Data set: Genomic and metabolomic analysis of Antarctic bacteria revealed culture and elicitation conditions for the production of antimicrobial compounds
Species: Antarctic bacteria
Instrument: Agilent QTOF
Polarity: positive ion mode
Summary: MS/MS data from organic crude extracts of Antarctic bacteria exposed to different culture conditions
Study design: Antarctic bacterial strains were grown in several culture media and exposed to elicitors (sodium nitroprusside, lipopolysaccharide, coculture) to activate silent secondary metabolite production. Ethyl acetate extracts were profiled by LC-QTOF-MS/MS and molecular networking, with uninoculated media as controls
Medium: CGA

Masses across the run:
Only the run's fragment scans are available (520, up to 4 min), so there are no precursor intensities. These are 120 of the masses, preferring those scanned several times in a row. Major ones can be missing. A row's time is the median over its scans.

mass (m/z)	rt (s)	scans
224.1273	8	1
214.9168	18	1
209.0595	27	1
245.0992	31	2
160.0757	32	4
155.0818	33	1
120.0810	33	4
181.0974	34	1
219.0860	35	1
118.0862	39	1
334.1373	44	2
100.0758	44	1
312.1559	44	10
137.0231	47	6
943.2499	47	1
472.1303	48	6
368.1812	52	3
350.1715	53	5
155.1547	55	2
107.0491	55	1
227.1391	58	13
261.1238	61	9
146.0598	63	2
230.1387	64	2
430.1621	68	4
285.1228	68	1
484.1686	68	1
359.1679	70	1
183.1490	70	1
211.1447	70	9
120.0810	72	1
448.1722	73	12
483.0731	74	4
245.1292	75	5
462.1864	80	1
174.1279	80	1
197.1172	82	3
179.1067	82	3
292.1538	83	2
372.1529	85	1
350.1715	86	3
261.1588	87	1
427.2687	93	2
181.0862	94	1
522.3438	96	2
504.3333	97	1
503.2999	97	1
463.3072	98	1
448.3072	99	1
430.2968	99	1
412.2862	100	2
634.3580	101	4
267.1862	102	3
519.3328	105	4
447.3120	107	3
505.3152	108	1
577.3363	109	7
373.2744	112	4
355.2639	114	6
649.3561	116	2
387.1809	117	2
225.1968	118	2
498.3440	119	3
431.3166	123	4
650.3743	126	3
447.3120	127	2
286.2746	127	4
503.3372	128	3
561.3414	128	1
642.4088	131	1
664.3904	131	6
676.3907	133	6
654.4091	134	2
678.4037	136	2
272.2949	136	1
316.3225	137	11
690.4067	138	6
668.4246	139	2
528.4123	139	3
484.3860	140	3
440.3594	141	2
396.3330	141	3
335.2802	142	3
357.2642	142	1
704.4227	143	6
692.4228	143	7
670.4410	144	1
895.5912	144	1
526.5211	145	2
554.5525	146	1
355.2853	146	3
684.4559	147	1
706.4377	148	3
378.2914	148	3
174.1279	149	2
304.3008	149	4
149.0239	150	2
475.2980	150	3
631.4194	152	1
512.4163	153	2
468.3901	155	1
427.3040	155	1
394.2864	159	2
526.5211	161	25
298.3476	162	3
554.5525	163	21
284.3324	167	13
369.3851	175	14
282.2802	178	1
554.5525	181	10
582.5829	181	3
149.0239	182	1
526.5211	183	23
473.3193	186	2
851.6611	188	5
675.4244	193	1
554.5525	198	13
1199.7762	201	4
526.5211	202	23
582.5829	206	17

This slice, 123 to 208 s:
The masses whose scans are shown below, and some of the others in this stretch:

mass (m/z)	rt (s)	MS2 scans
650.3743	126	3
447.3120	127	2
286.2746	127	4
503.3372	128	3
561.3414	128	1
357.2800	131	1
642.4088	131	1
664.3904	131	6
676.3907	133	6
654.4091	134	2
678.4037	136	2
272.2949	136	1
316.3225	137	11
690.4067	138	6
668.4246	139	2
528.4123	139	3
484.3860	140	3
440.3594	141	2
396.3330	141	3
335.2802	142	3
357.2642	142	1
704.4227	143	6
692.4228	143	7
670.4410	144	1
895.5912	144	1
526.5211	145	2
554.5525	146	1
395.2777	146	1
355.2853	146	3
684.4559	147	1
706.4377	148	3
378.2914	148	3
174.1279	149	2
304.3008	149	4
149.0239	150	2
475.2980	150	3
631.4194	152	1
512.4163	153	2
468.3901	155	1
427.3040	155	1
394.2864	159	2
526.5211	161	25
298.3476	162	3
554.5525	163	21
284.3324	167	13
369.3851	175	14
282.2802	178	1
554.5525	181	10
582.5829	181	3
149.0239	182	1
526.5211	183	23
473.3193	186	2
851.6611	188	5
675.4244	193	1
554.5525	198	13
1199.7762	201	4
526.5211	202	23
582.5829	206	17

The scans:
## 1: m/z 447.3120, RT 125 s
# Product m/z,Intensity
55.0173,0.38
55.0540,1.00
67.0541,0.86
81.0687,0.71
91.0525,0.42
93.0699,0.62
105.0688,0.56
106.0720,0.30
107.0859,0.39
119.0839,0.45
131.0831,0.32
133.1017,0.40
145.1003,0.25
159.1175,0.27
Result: Fragments: 81.0687 C6H9+, 67.0541 C5H7+, 55.0540 C4H7+. Ion C27H43O5+, likely [M+H]+ of C27H42O5; structure open. Class: Steroids and steroid derivatives.

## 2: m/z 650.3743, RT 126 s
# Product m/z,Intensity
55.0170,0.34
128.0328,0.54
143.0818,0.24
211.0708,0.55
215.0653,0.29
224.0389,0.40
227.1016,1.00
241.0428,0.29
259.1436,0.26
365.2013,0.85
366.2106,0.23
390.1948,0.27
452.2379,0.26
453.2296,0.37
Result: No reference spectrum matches. No confident formula. By mass alone: 55.0170 C3H3O+.

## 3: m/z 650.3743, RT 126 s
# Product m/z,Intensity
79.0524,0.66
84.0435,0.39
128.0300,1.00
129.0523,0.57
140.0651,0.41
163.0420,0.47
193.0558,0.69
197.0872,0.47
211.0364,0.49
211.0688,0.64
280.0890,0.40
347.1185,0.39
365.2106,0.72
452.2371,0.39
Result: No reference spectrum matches. No confident formula.

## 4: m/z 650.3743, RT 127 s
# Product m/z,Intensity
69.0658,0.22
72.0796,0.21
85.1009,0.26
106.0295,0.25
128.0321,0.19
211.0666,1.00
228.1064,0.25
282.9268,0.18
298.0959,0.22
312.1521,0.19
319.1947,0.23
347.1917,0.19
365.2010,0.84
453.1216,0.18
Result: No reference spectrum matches. No confident formula. By mass alone: 85.1009 C6H13+, 72.0796 C4H10N+.

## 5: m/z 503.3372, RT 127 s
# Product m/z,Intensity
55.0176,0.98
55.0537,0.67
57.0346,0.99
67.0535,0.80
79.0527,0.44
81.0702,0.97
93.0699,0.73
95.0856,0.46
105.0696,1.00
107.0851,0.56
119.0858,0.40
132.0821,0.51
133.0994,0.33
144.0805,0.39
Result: Best ion formula, uncertain: C30H47O6+. This spectrum alone may not be enough to confirm it.

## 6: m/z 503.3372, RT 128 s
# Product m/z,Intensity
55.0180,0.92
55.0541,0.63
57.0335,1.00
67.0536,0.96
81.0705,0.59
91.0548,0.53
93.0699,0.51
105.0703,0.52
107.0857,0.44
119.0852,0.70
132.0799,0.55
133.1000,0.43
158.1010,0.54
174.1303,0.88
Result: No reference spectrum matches. No confident formula. By mass alone: 91.0548 C7H7+, 81.0705 C6H9+, 57.0335 C3H5O+, 55.0541 C4H7+, 55.0180 C3H3O+. Often a marker: 91.0548 (benzyl or tropylium); isomers are possible.

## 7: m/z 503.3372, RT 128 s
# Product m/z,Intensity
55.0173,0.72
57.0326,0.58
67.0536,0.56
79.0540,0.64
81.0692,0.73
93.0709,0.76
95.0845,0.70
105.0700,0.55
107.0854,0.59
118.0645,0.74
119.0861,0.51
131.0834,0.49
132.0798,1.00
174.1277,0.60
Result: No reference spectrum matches. No confident formula. By mass alone: 174.1277 C12H16N+, 107.0854 C8H11+, 93.0709 C7H9+, 57.0326 C3H5O+, 55.0173 C3H3O+.

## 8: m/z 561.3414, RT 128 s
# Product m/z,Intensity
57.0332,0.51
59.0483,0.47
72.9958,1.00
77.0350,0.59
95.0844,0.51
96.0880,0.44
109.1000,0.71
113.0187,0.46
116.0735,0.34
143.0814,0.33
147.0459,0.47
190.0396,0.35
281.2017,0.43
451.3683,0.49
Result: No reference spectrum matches. No confident formula. By mass alone: 59.0483 C3H7O+, 57.0332 C3H5O+.

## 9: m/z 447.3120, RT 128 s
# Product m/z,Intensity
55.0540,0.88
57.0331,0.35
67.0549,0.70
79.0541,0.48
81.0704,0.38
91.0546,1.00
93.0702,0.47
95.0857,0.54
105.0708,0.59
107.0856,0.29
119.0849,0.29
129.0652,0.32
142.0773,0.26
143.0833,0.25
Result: Peaks explained: 105.0708 C8H9+, 91.0546 C7H7+, 67.0549 C5H7+, 55.0540 C4H7+. Ion C27H43O5+, likely [M+H]+ of C27H42O5; structure open. Class: Steroids and steroid derivatives.

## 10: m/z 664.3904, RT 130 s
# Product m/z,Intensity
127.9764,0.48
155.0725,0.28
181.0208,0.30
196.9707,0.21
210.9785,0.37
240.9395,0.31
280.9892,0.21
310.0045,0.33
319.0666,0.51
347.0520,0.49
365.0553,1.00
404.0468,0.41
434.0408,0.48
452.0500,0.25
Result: Best ion formula, uncertain: C31H55N5NaO9+. This ion alone may not settle the call.

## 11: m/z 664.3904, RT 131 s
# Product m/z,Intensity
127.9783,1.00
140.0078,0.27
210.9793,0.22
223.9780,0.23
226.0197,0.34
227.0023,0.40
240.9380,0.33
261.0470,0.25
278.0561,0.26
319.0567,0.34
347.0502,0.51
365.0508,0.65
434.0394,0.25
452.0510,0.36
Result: Best ion formula, uncertain: C31H55N5NaO9+. This ion alone may not settle the call.

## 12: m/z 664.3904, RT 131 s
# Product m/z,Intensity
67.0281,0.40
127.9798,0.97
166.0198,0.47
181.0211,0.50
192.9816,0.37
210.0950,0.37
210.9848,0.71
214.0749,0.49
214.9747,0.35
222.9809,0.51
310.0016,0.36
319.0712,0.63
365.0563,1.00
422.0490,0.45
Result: Best ion formula, uncertain: C31H55N5NaO9+. This ion alone may not settle the call.

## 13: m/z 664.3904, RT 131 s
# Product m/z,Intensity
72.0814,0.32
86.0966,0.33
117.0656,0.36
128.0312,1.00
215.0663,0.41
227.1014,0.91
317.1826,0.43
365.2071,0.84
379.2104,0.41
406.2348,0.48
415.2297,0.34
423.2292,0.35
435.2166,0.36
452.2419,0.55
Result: Best ion formula, uncertain: C31H55N5NaO9+. This ion alone may not settle the call.

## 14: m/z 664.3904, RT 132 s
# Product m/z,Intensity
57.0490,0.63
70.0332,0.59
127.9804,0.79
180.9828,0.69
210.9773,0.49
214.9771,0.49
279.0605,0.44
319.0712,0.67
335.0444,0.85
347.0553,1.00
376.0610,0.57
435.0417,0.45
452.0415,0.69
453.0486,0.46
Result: Best ion formula, uncertain: C31H55N5NaO9+. This ion alone may not settle the call.

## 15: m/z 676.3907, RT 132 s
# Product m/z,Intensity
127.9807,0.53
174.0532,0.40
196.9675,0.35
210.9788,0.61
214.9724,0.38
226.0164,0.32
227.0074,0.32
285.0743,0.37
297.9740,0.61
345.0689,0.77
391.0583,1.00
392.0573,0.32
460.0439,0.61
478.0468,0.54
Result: Ion C32H55N5NaO9+, likely [M+Na]+ of C32H55N5O9; structure open. This ion alone may not settle the call.

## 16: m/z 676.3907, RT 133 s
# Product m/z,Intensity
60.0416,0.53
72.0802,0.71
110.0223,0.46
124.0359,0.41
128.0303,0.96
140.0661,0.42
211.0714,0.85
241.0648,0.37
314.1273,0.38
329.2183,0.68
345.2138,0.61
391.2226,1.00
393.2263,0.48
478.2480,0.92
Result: Ion C32H55N5NaO9+, likely [M+Na]+ of C32H55N5O9; structure open. This ion alone may not settle the call.

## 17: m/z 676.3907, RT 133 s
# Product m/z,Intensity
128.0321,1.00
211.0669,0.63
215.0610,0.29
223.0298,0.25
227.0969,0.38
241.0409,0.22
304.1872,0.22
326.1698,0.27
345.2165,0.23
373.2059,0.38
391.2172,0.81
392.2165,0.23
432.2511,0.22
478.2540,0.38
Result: Ion C32H55N5NaO9+, likely [M+Na]+ of C32H55N5O9; structure open. This ion alone may not settle the call.

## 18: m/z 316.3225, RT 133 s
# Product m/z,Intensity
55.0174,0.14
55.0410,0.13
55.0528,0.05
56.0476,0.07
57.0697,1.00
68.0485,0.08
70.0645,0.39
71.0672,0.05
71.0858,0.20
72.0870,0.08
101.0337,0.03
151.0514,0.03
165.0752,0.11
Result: Assigned ions: 71.0858 C5H11+, 70.0645 C4H8N+, 57.0697 C4H9+, 55.0174 C3H3O+. Tentatively 2-[2-hydroxyethyl(pentadecyl)amino]ethanol, CCCCCCCCCCCCCCCN(CCO)CCO or a related isomer (C19H41NO2, [M+H]+). Class: Organonitrogen compounds.

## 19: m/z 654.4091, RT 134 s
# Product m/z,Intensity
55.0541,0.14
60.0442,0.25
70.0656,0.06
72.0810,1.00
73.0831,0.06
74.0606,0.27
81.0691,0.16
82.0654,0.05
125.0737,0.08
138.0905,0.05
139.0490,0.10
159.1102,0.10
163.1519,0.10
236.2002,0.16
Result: Appears at about the same time as scan 15, and the two masses fit one molecule, C32H55N5O9, as [M+Na]+ there and [M+H]+ here. Assigned ions: 236.2002 C15H26NO+, 81.0691 C6H9+, 74.0606 C3H8NO+, 72.0810 C4H10N+, 60.0442 C2H6NO+, 55.0541 C4H7+. Tentatively Stephensiolide E, CCCCCCC=CCCCC(=O)NC1C(=O)NC(CO)C(=O)NC(CO)C(=O)NC(C(C)C)C(=O)NC(C(C)C)C(=O)OC1C or a related isomer (C32H55N5O9, [M+H]+).
Structure candidates for C32H55N5O9 [M+H]+, most likely first: Stephensiolide E, CCCCCCC=CCCCC(=O)NC1C(=O)NC(CO)C(=O)NC(CO)C(=O)NC(C(C)C)C(=O)NC(C(C)C)C(=O)OC1C: 34%; not listed: 66%

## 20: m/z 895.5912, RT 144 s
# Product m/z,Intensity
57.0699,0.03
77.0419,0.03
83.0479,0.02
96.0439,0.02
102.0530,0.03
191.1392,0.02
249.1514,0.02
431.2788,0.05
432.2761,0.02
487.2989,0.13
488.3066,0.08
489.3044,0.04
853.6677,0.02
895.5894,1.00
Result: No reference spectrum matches. No confident formula. By mass alone: 102.0530 C4H8NO2+, 57.0699 C4H9+.

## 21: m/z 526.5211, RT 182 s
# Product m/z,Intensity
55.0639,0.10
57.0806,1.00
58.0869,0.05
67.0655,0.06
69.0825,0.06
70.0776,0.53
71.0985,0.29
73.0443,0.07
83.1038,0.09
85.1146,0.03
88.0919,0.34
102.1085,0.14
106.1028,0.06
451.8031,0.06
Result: The ion is C33H68NO3+. This scan alone may not settle the call. Much of the strong signal is not assigned to this ion.

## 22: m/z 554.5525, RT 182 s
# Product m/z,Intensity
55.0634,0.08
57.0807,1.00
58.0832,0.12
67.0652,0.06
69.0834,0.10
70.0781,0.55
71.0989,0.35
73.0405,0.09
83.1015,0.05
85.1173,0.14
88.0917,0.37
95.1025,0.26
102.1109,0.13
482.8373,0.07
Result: Best ion formula, uncertain: C35H72NO3+. This scan alone may not settle the call. Much of the strong signal is not assigned to this ion.

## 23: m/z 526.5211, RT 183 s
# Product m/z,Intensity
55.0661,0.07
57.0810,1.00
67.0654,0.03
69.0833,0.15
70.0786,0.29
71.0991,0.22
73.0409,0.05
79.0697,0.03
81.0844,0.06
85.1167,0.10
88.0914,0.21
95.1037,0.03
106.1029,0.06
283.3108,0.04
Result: The ion is C33H68NO3+. This scan alone may not settle the call. Much of the strong signal is not assigned to this ion.

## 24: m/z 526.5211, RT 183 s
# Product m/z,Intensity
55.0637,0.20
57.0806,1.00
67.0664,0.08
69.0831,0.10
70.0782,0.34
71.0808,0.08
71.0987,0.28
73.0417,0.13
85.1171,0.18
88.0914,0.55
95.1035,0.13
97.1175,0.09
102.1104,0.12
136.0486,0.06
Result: The ion is C33H68NO3+. This scan alone may not settle the call. Much of the strong signal is not assigned to this ion.

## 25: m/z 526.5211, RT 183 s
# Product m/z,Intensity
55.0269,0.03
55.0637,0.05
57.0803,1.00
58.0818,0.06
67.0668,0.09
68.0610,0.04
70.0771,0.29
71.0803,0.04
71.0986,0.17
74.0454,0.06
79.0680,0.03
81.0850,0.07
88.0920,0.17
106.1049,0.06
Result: The ion is C33H68NO3+. This scan alone may not settle the call. Much of the strong signal is not assigned to this ion.

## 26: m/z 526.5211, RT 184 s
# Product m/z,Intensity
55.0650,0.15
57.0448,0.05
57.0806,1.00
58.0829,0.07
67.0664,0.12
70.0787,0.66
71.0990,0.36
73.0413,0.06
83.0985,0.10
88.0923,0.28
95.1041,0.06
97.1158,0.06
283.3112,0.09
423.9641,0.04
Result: The ion is C33H68NO3+. This scan alone may not settle the call. Much of the strong signal is not assigned to this ion.

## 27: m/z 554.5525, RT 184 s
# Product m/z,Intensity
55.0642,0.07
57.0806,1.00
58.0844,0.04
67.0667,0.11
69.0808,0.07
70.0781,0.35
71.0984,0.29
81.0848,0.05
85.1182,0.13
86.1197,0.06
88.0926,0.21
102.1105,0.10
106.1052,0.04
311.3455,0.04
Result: Best ion formula, uncertain: C35H72NO3+. This scan alone may not settle the call. Much of the strong signal is not assigned to this ion.

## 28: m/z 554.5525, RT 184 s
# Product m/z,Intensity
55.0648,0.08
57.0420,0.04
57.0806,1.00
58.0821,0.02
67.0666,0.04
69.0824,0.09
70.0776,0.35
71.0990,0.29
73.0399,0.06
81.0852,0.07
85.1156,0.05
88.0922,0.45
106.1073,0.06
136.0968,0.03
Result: Best ion formula, uncertain: C35H72NO3+. This scan alone may not settle the call. Much of the strong signal is not assigned to this ion.

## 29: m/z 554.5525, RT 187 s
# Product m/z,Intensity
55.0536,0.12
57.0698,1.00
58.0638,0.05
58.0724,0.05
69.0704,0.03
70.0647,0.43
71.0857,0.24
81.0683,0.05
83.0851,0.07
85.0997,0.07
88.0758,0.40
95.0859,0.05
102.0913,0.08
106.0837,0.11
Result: Assigned product ions: 85.0997 C6H13+, 71.0857 C5H11+, 57.0698 C4H9+, 55.0536 C4H7+. Best ion formula, uncertain: C35H72NO3+.

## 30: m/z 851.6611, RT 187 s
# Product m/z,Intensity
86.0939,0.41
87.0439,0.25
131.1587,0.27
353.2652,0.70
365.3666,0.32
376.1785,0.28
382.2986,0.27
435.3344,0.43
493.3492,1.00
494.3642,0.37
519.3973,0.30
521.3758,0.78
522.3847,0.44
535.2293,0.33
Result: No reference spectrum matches. No confident formula. By mass alone: 87.0439 C4H7O2+.

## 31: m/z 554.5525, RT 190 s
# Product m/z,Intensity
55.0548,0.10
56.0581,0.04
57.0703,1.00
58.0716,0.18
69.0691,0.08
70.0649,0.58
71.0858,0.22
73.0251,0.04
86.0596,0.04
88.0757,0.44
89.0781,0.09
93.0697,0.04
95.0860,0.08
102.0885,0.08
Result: Fragment formulas: 71.0858 C5H11+, 57.0703 C4H9+. Best ion formula, uncertain: C35H72NO3+.

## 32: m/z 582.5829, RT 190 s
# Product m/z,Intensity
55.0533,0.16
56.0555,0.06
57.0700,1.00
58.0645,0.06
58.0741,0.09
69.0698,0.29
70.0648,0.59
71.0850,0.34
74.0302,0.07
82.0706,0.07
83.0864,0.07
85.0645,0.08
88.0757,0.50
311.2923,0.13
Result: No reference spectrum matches. Candidate ion formulas, none certain: C37H76NO3+, score 0.47. By mass alone: 88.0757 C4H10NO+, 71.0850 C5H11+, 70.0648 C4H8N+, 69.0698 C5H9+, 57.0700 C4H9+. Often a marker: 70.0648 (proline immonium); isomers are possible.

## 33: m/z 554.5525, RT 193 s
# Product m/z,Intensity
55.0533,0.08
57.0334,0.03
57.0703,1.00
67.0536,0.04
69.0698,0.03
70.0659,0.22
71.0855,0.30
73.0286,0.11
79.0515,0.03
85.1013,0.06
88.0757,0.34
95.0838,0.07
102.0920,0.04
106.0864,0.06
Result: Fragment formulas: 73.0286 C3H5O2+, 71.0855 C5H11+, 57.0703 C4H9+. Best ion formula, uncertain: C35H72NO3+.

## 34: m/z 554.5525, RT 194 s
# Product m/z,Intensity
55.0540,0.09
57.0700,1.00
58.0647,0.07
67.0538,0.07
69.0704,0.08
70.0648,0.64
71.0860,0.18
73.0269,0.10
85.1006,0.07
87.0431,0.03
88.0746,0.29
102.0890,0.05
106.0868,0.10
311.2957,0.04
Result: Assigned ions: 71.0860 C5H11+, 57.0700 C4H9+. Best ion formula, uncertain: C35H72NO3+.

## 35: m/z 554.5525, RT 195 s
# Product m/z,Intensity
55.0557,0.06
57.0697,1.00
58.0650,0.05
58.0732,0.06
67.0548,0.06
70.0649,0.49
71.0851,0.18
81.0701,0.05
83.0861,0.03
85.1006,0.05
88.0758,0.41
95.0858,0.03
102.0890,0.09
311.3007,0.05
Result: Assigned product ions: 71.0851 C5H11+, 57.0697 C4H9+. Best ion formula, uncertain: C35H72NO3+.

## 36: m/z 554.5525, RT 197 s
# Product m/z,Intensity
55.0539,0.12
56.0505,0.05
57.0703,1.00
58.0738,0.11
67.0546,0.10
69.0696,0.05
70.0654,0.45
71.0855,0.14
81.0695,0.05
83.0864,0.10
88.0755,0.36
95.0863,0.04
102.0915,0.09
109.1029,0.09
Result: Best ion formula, uncertain: C35H72NO3+.

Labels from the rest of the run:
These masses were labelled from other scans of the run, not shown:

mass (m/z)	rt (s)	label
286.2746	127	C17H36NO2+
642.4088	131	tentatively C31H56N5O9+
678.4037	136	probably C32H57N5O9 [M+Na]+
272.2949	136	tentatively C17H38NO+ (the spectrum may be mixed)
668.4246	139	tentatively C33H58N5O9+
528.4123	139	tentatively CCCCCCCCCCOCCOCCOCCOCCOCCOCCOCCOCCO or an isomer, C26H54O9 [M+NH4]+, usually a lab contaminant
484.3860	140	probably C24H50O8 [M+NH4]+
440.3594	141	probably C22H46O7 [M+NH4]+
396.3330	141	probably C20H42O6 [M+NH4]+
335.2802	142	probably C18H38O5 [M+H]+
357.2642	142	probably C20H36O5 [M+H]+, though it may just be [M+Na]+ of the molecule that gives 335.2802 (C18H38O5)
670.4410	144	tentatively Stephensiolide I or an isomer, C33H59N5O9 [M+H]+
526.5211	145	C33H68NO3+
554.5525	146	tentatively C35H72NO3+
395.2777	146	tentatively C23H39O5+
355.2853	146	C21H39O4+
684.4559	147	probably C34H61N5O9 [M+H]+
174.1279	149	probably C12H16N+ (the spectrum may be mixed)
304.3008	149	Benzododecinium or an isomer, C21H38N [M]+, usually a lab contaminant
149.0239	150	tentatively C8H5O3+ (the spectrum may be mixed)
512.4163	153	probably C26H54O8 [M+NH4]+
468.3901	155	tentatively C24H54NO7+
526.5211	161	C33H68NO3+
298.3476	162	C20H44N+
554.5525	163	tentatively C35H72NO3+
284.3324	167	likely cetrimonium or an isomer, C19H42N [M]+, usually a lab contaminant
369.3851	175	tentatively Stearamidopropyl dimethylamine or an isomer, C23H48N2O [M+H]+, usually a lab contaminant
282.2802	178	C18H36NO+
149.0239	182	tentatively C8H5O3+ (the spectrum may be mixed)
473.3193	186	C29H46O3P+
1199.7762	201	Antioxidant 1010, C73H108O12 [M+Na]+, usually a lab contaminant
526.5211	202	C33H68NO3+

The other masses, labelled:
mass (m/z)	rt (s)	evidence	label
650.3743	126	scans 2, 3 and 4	unknown
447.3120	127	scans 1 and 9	probably C27H42O5 [M+H]+
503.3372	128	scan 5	tentatively C30H47O6+
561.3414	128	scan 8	unknown
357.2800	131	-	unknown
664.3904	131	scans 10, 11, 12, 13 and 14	tentatively C31H55N5NaO9+
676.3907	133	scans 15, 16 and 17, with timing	probably [M+Na]+ of the molecule that gives 654.4091 (tentatively Stephensiolide E or an isomer)
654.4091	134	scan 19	tentatively Stephensiolide E or an isomer, C32H55N5O9 [M+H]+
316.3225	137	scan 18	tentatively 2-[2-hydroxyethyl(pentadecyl)amino]ethanol or an isomer, C19H41NO2 [M+H]+, usually a lab contaminant
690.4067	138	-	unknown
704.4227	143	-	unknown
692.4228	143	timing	probably [M+Na]+ of the molecule that gives 670.4410 (tentatively Stephensiolide I or an isomer)
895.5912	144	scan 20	unknown
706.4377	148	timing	probably [M+Na]+ of the molecule that gives 684.4559 (C34H61N5O9)
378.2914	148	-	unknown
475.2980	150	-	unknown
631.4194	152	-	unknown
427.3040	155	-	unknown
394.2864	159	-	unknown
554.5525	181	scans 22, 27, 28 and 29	tentatively C35H72NO3+ (the spectrum may be mixed)
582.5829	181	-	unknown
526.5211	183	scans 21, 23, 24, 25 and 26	probably C33H68NO3+ (the spectrum may be mixed)
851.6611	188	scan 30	unknown
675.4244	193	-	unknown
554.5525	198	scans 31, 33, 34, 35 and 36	tentatively C35H72NO3+
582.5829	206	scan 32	unknown

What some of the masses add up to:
- At 134 s, 2 masses probably come from one molecule, tentatively Stephensiolide E or an isomer (C32H55N5O9): 654.4091 [M+H]+ and 676.3907 [M+Na]+.
- At 144 s, 2 masses probably come from one molecule, tentatively Stephensiolide I or an isomer (C33H59N5O9): 670.4410 [M+H]+ and 692.4228 [M+Na]+.
- At 147 s, 2 masses probably come from one molecule, C34H61N5O9: 684.4559 [M+H]+ and 706.4377 [M+Na]+.